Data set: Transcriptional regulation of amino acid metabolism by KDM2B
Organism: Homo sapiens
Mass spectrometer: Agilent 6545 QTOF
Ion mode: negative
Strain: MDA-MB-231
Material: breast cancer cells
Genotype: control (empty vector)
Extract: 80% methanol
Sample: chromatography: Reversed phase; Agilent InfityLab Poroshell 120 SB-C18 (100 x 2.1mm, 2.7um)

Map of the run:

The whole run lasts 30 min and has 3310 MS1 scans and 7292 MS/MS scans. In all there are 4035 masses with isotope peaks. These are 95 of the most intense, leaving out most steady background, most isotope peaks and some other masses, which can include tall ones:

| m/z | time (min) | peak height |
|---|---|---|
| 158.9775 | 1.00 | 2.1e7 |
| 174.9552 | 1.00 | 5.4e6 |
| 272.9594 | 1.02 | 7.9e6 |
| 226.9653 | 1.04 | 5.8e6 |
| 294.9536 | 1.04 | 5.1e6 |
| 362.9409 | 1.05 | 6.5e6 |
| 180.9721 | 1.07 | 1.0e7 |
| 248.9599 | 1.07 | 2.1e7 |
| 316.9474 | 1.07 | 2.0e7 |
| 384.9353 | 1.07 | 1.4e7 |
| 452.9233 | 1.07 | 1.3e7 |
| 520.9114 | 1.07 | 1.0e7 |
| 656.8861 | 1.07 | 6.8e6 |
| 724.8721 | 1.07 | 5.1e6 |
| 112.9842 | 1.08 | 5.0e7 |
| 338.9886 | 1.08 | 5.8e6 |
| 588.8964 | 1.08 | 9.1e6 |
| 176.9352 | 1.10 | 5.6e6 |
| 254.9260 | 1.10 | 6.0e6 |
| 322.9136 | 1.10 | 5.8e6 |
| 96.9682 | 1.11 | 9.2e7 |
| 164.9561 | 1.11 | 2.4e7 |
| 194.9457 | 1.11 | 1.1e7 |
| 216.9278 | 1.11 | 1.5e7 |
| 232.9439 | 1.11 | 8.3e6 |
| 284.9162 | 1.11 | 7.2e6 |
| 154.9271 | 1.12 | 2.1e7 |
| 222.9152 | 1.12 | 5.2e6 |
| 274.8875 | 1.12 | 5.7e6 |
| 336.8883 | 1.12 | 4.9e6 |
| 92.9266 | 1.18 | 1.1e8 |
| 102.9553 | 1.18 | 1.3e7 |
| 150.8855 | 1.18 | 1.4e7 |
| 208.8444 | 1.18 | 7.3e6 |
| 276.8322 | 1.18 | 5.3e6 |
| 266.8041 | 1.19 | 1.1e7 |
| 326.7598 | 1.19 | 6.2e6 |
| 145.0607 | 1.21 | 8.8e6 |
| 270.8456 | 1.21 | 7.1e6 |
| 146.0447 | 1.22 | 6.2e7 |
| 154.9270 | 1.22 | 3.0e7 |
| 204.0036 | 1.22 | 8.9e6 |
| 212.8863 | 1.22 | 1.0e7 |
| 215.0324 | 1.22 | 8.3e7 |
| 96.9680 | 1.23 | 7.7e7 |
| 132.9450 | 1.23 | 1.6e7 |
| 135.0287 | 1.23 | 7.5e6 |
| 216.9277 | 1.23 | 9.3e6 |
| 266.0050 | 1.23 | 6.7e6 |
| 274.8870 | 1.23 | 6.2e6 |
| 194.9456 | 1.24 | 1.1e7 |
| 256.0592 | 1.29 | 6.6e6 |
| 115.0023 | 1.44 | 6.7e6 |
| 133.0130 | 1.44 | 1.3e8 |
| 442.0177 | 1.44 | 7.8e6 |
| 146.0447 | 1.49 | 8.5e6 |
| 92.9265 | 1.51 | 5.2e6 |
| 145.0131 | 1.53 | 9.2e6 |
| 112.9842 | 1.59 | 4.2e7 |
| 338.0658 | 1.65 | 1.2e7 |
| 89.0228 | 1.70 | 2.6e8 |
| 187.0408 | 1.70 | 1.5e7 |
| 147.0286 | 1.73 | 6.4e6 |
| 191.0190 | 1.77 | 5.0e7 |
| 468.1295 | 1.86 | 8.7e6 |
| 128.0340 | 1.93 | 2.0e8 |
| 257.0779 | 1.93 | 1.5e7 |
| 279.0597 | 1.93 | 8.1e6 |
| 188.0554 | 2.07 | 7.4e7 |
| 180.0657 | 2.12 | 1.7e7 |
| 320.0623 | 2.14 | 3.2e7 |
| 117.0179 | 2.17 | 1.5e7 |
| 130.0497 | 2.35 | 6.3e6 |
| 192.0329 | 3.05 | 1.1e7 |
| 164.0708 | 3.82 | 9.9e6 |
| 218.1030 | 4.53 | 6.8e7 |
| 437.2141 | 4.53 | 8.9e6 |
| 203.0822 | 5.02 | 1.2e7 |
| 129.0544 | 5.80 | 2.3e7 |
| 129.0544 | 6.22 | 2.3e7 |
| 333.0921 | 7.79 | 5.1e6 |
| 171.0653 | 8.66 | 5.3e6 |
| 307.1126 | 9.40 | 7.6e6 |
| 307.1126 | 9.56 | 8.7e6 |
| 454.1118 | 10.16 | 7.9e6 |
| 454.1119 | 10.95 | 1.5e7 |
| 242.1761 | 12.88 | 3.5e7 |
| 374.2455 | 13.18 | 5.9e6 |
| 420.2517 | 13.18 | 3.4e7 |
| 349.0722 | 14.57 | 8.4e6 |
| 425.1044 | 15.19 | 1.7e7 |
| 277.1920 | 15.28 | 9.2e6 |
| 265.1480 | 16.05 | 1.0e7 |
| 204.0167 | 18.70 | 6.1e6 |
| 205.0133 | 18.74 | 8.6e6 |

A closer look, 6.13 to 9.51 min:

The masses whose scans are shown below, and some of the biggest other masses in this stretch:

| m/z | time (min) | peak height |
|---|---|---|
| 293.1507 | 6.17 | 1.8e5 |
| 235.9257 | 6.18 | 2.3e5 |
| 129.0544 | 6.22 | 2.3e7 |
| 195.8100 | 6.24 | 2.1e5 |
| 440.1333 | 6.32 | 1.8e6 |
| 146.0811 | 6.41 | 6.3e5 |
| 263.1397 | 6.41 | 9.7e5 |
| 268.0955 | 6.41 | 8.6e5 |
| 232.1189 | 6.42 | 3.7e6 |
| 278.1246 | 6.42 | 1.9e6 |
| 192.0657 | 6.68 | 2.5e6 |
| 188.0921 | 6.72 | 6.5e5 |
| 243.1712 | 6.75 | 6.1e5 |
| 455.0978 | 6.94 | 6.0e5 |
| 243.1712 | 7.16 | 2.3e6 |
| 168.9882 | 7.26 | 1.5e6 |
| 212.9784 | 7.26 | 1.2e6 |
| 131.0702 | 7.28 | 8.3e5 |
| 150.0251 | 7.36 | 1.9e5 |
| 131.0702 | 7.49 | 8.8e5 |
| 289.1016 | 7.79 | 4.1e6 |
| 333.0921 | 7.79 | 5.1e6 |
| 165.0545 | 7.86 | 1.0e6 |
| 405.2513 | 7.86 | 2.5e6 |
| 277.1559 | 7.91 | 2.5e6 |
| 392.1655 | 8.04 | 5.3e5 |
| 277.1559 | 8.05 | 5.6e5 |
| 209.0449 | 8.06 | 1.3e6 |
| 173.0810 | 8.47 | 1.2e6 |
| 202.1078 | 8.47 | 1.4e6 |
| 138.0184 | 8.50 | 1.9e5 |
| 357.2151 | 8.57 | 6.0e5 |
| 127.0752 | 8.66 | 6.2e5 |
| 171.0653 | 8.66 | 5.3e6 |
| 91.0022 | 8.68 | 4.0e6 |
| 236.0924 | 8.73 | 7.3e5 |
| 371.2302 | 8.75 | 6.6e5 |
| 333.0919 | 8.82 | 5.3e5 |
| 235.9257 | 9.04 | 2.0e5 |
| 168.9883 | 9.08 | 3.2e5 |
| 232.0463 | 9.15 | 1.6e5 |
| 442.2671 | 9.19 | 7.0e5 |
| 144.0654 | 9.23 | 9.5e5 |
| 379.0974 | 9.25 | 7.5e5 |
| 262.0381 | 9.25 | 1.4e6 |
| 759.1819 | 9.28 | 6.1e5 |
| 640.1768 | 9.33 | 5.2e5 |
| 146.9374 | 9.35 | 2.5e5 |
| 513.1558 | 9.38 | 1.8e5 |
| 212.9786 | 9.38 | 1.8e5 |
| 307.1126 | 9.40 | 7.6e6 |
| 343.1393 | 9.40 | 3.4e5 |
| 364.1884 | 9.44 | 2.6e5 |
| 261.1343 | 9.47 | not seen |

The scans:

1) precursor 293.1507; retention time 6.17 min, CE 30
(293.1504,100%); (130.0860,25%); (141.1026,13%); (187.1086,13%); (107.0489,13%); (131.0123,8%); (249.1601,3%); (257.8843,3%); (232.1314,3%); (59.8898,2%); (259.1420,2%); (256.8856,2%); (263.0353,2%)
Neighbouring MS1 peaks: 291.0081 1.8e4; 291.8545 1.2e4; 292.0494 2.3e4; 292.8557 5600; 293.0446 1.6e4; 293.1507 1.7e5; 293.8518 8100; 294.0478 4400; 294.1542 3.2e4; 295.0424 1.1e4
Neutral losses: CO2 to 249.1601.

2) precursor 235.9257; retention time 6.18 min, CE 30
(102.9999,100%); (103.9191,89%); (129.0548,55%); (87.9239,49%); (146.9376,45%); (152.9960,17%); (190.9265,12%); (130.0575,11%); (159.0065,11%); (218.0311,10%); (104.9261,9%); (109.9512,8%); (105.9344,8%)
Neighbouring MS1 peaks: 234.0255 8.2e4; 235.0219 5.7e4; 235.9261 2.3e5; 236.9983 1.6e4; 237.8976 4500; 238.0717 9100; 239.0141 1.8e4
Likely inorganic or metal-containing ion. Confidence 0.80.

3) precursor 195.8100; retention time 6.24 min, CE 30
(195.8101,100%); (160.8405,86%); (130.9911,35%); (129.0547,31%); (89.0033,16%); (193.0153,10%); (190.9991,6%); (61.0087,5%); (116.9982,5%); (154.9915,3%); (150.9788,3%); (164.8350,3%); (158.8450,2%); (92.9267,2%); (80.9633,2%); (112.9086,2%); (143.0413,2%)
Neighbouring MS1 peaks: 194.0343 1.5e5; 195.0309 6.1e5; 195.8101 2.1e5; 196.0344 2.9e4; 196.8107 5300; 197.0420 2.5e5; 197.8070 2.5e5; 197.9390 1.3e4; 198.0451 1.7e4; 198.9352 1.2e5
Likely inorganic or metal-containing ion. Confidence 0.80. The spectrum may be mixed.

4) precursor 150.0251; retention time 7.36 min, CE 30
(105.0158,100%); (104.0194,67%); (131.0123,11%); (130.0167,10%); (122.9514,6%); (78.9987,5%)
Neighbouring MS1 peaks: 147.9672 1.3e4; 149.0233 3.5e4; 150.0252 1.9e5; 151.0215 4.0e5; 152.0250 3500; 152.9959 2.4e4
Neutral losses: HF to 130.0167, CH2O2 to 104.0194.

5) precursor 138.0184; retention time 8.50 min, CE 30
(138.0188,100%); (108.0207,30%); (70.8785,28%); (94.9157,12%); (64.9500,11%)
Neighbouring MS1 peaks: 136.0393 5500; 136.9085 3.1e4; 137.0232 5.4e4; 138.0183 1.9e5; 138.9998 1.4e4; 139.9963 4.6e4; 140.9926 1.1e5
Likely inorganic or metal-containing ion. Confidence 0.65.

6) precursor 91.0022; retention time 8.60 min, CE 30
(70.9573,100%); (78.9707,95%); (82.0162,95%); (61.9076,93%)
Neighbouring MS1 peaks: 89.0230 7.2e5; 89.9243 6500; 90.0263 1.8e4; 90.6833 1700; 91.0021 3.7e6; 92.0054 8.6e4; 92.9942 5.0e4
Likely inorganic or metal-containing ion. Confidence 0.65.

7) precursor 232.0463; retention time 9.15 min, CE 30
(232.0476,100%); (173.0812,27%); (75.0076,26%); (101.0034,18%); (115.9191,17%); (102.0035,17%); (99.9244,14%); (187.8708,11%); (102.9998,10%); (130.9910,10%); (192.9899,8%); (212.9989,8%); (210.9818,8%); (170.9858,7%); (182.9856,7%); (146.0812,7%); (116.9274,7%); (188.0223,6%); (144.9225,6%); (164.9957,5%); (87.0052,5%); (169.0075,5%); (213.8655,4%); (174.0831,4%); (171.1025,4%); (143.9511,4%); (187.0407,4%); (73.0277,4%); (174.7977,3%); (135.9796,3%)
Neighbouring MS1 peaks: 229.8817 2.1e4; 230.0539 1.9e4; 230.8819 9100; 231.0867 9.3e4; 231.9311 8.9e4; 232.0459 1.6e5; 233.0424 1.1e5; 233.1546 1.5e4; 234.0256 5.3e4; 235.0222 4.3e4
Unknown.

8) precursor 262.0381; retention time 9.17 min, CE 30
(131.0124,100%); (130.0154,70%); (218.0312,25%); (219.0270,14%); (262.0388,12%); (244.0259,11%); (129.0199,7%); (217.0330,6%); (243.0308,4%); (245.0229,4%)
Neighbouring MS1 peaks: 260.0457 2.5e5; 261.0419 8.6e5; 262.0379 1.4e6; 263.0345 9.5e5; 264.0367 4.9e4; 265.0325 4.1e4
Likely metal adduct ion. Confidence 0.60.

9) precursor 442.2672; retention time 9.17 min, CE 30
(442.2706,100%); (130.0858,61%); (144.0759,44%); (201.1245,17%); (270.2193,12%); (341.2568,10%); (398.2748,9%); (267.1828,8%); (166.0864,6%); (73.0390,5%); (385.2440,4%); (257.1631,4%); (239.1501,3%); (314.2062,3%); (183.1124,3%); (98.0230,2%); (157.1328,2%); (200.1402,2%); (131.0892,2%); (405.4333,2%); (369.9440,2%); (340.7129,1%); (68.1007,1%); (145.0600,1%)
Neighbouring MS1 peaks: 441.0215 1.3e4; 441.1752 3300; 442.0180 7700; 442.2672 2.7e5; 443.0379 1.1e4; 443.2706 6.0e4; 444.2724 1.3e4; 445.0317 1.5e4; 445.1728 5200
Neutral losses: CO2 to 398.2748.

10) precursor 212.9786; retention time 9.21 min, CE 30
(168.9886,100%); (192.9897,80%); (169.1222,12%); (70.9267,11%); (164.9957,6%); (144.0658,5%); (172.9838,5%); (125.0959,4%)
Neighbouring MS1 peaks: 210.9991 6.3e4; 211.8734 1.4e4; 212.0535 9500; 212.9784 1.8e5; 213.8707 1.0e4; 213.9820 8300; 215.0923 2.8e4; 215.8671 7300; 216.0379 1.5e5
PFBA, O=C(O)C(F)(F)C(F)(F)C(F)(F)F; C4HF7O2, [M-H]-. No standard was run.

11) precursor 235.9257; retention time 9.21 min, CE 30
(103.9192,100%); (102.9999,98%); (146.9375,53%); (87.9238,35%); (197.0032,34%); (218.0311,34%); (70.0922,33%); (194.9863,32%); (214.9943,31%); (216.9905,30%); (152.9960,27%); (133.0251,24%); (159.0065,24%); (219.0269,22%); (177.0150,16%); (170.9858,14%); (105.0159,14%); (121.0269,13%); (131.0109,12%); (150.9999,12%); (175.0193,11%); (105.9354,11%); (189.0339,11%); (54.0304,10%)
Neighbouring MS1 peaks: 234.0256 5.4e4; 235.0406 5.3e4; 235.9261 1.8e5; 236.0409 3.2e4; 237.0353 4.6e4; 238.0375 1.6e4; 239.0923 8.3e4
Likely inorganic or metal-containing ion. A better scan would help confirm this. Confidence 0.78.

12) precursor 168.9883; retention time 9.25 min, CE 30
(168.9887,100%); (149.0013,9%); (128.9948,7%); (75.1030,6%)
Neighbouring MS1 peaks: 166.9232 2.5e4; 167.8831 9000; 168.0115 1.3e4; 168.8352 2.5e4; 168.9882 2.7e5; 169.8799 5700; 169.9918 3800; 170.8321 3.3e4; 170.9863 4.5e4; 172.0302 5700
Likely inorganic or metal-containing ion. A better scan would help confirm this. Confidence 0.78.

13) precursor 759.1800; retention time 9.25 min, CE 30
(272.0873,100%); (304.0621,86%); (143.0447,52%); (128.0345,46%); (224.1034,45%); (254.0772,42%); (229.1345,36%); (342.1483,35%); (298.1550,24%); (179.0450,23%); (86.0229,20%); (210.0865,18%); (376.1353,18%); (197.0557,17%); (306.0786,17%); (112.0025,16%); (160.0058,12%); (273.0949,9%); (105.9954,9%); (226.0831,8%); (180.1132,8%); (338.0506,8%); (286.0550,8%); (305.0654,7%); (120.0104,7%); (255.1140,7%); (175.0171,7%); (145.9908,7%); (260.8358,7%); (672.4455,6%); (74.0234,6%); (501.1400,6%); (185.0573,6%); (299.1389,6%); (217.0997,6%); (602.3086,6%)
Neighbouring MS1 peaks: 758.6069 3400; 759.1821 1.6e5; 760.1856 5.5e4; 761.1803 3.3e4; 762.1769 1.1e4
Not annotated.

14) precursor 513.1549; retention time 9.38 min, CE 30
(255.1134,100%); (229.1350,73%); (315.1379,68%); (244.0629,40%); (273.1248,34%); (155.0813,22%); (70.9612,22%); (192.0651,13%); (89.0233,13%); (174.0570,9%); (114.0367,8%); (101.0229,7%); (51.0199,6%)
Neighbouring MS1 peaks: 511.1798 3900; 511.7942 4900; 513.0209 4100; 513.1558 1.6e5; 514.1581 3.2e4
Likely formula C22H30N2O10S ([M-H]-, ion C22H29N2O10S-). Confidence 0.85.
Peaks:
- 89.0233: C3H5O3-
- 101.0229: C4H5O3-
- 114.0367: C5H8NS-
- 155.0813: C7H11N2O2-
- 192.0651: C10H10NO3-
- 244.0629: C10H14NO4S-
- 273.1248: C12H21N2O3S-
- 315.1379: C10H23N2O9-
Candidates for C22H30N2O10S [M-H]-, with the chance of each:
- CC1(C)SC(C(NC(=O)Cc2ccccc2)C(=O)OC2OC(CO)C(O)C(O)C2O)NC1C(=O)O (in silico), p=0.15
- something else, p=0.85

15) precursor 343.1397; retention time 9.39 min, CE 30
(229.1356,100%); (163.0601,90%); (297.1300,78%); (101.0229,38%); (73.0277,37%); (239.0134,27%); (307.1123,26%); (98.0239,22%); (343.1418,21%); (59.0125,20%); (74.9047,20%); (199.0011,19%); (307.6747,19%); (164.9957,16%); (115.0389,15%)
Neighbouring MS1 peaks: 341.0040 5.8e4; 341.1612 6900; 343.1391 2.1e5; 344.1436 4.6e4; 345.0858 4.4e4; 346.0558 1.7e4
Best ion formula, uncertain: C16H23O8-. Much of the strong signal is not assigned to this ion.

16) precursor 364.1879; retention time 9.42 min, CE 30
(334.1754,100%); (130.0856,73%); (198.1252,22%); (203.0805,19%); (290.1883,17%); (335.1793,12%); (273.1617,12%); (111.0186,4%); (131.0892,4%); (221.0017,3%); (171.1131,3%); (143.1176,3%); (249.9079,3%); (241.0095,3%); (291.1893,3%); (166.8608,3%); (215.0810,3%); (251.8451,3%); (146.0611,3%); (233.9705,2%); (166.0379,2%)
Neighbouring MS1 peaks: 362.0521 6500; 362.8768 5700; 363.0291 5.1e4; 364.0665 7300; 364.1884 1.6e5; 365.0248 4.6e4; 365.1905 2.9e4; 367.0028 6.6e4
Tentatively Phe-Ser-Leu, CC(C)CC(NC(=O)C(CO)NC(=O)C(N)Cc1ccccc1)C(=O)O or a related isomer (C18H27N3O5, [M-H]-). Confidence 0.52. Class: Polypeptides.
Peaks:
- 111.0186: C4H3N2O2-
- 130.0856: C6H12NO2-
- 203.0805: C11H11N2O2-
- 334.1754: C17H24N3O4- (CH2O lost)
Candidates for C18H27N3O5 [M-H]-, with the chance of each:
- Phe-Ser-Leu, CC(C)CC(NC(=O)C(CO)NC(=O)C(N)Cc1ccccc1)C(=O)O, p=0.13
- Phe-Ser-Ile, CCC(C)C(NC(=O)C(CO)NC(=O)C(N)Cc1ccccc1)C(=O)O, p=0.11
- something else, p=0.76

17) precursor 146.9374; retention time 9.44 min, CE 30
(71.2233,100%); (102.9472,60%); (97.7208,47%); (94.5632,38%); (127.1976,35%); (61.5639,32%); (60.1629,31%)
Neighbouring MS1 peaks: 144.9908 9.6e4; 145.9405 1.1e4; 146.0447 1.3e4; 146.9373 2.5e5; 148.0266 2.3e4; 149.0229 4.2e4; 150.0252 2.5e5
Likely inorganic or metal-containing ion. A better scan would help confirm this. Confidence 0.78.

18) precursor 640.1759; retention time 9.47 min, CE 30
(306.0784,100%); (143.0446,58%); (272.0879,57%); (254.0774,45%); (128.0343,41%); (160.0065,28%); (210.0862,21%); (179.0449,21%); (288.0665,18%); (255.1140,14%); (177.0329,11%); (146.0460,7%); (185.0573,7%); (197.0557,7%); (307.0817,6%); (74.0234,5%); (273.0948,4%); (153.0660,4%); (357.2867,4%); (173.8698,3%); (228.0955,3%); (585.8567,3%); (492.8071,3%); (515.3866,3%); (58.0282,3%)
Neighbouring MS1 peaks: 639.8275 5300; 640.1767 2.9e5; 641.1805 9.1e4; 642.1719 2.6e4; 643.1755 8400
Unassigned.

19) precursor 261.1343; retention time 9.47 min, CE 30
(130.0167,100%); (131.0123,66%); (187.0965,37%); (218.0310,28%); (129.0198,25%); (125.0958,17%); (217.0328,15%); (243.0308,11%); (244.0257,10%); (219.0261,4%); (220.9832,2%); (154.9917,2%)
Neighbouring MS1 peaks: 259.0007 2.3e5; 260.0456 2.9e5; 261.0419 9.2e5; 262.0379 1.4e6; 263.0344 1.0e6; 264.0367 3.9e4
Best ion formula, uncertain: C12H21O6-. Much of the strong signal is not assigned to this ion.

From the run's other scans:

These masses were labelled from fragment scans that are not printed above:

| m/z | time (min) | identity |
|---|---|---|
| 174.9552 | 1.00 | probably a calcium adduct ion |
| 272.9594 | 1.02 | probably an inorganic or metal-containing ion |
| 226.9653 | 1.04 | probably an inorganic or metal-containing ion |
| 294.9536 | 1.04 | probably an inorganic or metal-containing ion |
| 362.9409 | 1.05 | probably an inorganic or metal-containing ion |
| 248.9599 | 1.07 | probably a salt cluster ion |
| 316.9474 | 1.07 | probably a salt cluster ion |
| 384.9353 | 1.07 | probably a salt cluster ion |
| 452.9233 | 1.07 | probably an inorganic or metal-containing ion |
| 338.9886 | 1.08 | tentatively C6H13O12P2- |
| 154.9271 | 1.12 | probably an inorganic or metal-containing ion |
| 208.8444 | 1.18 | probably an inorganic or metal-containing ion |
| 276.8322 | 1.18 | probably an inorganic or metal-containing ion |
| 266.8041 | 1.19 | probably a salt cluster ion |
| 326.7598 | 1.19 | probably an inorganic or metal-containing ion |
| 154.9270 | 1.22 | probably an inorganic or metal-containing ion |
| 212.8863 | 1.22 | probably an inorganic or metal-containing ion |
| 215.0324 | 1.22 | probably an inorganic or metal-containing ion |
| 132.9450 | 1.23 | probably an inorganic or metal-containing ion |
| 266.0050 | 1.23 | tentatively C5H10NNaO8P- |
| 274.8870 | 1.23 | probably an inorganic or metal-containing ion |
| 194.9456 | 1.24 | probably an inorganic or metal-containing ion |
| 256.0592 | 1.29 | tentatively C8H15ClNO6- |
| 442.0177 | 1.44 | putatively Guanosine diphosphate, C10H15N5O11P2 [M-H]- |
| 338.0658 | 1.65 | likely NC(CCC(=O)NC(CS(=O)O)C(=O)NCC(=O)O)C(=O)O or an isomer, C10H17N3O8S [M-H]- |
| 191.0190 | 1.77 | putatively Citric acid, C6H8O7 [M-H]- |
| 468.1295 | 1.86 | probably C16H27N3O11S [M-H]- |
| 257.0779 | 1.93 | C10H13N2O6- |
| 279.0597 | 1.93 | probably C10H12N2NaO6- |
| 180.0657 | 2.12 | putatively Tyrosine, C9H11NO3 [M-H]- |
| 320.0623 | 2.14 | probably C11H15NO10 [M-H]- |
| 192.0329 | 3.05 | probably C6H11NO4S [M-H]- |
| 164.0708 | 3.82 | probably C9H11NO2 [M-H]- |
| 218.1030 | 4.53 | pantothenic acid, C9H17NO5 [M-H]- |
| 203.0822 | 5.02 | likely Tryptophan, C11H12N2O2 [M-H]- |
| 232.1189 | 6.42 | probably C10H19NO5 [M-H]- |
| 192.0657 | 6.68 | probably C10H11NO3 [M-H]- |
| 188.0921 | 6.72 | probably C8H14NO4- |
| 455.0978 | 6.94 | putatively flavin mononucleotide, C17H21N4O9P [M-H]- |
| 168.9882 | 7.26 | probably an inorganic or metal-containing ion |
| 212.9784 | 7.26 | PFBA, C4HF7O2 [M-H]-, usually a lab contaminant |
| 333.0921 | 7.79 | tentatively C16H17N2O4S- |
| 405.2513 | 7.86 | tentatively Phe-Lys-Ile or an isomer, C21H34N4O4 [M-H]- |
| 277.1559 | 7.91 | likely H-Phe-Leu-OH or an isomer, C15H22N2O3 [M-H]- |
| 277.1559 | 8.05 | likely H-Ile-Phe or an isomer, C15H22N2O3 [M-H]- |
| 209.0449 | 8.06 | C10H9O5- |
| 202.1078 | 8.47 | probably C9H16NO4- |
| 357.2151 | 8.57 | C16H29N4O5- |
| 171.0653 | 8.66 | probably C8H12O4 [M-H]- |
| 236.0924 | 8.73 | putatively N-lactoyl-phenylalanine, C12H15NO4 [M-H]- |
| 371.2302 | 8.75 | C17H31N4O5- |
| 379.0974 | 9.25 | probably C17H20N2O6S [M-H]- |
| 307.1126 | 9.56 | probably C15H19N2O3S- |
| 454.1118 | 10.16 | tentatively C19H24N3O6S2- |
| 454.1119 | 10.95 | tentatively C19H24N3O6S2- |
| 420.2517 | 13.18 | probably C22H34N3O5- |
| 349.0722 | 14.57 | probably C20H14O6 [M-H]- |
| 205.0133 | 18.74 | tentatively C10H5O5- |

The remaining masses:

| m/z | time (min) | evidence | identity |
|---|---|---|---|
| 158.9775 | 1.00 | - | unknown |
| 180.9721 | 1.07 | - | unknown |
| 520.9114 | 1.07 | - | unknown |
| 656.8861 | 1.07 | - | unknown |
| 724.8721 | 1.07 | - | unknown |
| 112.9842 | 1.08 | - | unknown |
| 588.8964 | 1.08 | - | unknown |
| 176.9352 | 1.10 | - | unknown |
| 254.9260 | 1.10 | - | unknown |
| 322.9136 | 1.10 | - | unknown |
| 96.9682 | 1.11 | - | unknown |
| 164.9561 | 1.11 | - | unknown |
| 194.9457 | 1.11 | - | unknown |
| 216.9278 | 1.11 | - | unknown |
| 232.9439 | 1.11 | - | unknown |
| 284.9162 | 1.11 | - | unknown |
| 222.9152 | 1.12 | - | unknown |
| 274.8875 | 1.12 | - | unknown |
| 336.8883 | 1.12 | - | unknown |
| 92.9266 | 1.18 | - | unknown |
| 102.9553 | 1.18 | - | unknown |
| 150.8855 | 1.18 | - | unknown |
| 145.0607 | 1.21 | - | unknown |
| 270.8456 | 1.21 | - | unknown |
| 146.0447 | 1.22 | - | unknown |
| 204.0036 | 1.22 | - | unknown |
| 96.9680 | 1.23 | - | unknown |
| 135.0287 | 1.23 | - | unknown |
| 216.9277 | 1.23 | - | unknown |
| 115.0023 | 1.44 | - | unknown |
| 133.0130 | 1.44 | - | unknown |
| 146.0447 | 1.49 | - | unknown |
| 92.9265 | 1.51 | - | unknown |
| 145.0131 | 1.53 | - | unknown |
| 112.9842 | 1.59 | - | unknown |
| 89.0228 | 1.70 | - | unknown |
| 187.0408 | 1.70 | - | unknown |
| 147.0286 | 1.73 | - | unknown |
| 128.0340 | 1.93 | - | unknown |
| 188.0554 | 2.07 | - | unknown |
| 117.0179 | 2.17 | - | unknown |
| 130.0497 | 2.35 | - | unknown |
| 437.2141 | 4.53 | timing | probably [2M-H]- of the molecule that gives 218.1030 (pantothenic acid) |
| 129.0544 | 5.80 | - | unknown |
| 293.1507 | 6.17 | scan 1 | unknown |
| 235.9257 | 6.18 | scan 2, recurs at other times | probably an inorganic or metal-containing ion (perhaps background, or a peak's tail) |
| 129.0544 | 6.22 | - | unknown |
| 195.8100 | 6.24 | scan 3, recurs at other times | probably an inorganic or metal-containing ion (perhaps background, or a peak's tail) |
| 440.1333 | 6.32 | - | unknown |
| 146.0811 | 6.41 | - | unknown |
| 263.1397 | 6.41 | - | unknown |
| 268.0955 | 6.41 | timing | probably [M+Cl]- of the molecule that gives 232.1189 (C10H19NO5) |
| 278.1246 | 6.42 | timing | probably [M+HCOO]- of the molecule that gives 232.1189 (C10H19NO5) |
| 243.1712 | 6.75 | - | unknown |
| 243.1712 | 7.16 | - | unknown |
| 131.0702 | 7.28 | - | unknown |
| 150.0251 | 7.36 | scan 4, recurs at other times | unknown (perhaps background, or a peak's tail) |
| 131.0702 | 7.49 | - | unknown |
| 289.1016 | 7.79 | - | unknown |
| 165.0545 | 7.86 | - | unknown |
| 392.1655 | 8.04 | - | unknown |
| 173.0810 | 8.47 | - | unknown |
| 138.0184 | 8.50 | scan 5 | probably an inorganic or metal-containing ion |
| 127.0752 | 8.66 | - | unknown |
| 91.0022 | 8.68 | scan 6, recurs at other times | probably an inorganic or metal-containing ion (perhaps background, or a peak's tail) |
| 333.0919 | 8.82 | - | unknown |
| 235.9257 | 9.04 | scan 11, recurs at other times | probably an inorganic or metal-containing ion (perhaps background, or a peak's tail) |
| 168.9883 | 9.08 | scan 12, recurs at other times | probably an inorganic or metal-containing ion (perhaps background, or a peak's tail) |
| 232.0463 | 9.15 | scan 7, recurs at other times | unknown (perhaps background, or a peak's tail) |
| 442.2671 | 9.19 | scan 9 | unknown |
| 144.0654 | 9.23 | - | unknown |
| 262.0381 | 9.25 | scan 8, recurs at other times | probably a metal adduct ion (perhaps background, or a peak's tail) |
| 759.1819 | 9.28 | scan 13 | unknown |
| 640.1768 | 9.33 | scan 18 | unknown |
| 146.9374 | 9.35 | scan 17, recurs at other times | probably an inorganic or metal-containing ion (perhaps background, or a peak's tail) |
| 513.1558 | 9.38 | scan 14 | probably C22H30N2O10S [M-H]- |
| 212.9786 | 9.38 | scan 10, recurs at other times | likely PFBA, C4HF7O2 [M-H]-, usually a lab contaminant (perhaps background, or a peak's tail) |
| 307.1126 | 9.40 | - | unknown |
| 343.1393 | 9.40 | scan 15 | tentatively C16H23O8- (the spectrum may be mixed) |
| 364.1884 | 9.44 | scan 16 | tentatively Phe-Ser-Leu or an isomer, C18H27N3O5 [M-H]- |
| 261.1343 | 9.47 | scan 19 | tentatively C12H21O6- (the spectrum may be mixed) (not in the survey scan, so doubtful) |
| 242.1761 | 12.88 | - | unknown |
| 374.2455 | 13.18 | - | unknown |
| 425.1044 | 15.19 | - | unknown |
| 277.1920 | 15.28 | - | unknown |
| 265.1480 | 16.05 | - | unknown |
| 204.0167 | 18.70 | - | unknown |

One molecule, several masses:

- At 4.53 min, 2 masses probably come from one molecule, pantothenic acid (C9H17NO5): 218.1030 [M-H]- and 437.2141 [2M-H]-.
- At 6.42 min, 3 masses probably come from one molecule, C10H19NO5: 232.1189 [M-H]-, 278.1246 [M+HCOO]- and 268.0955 [M+Cl]-.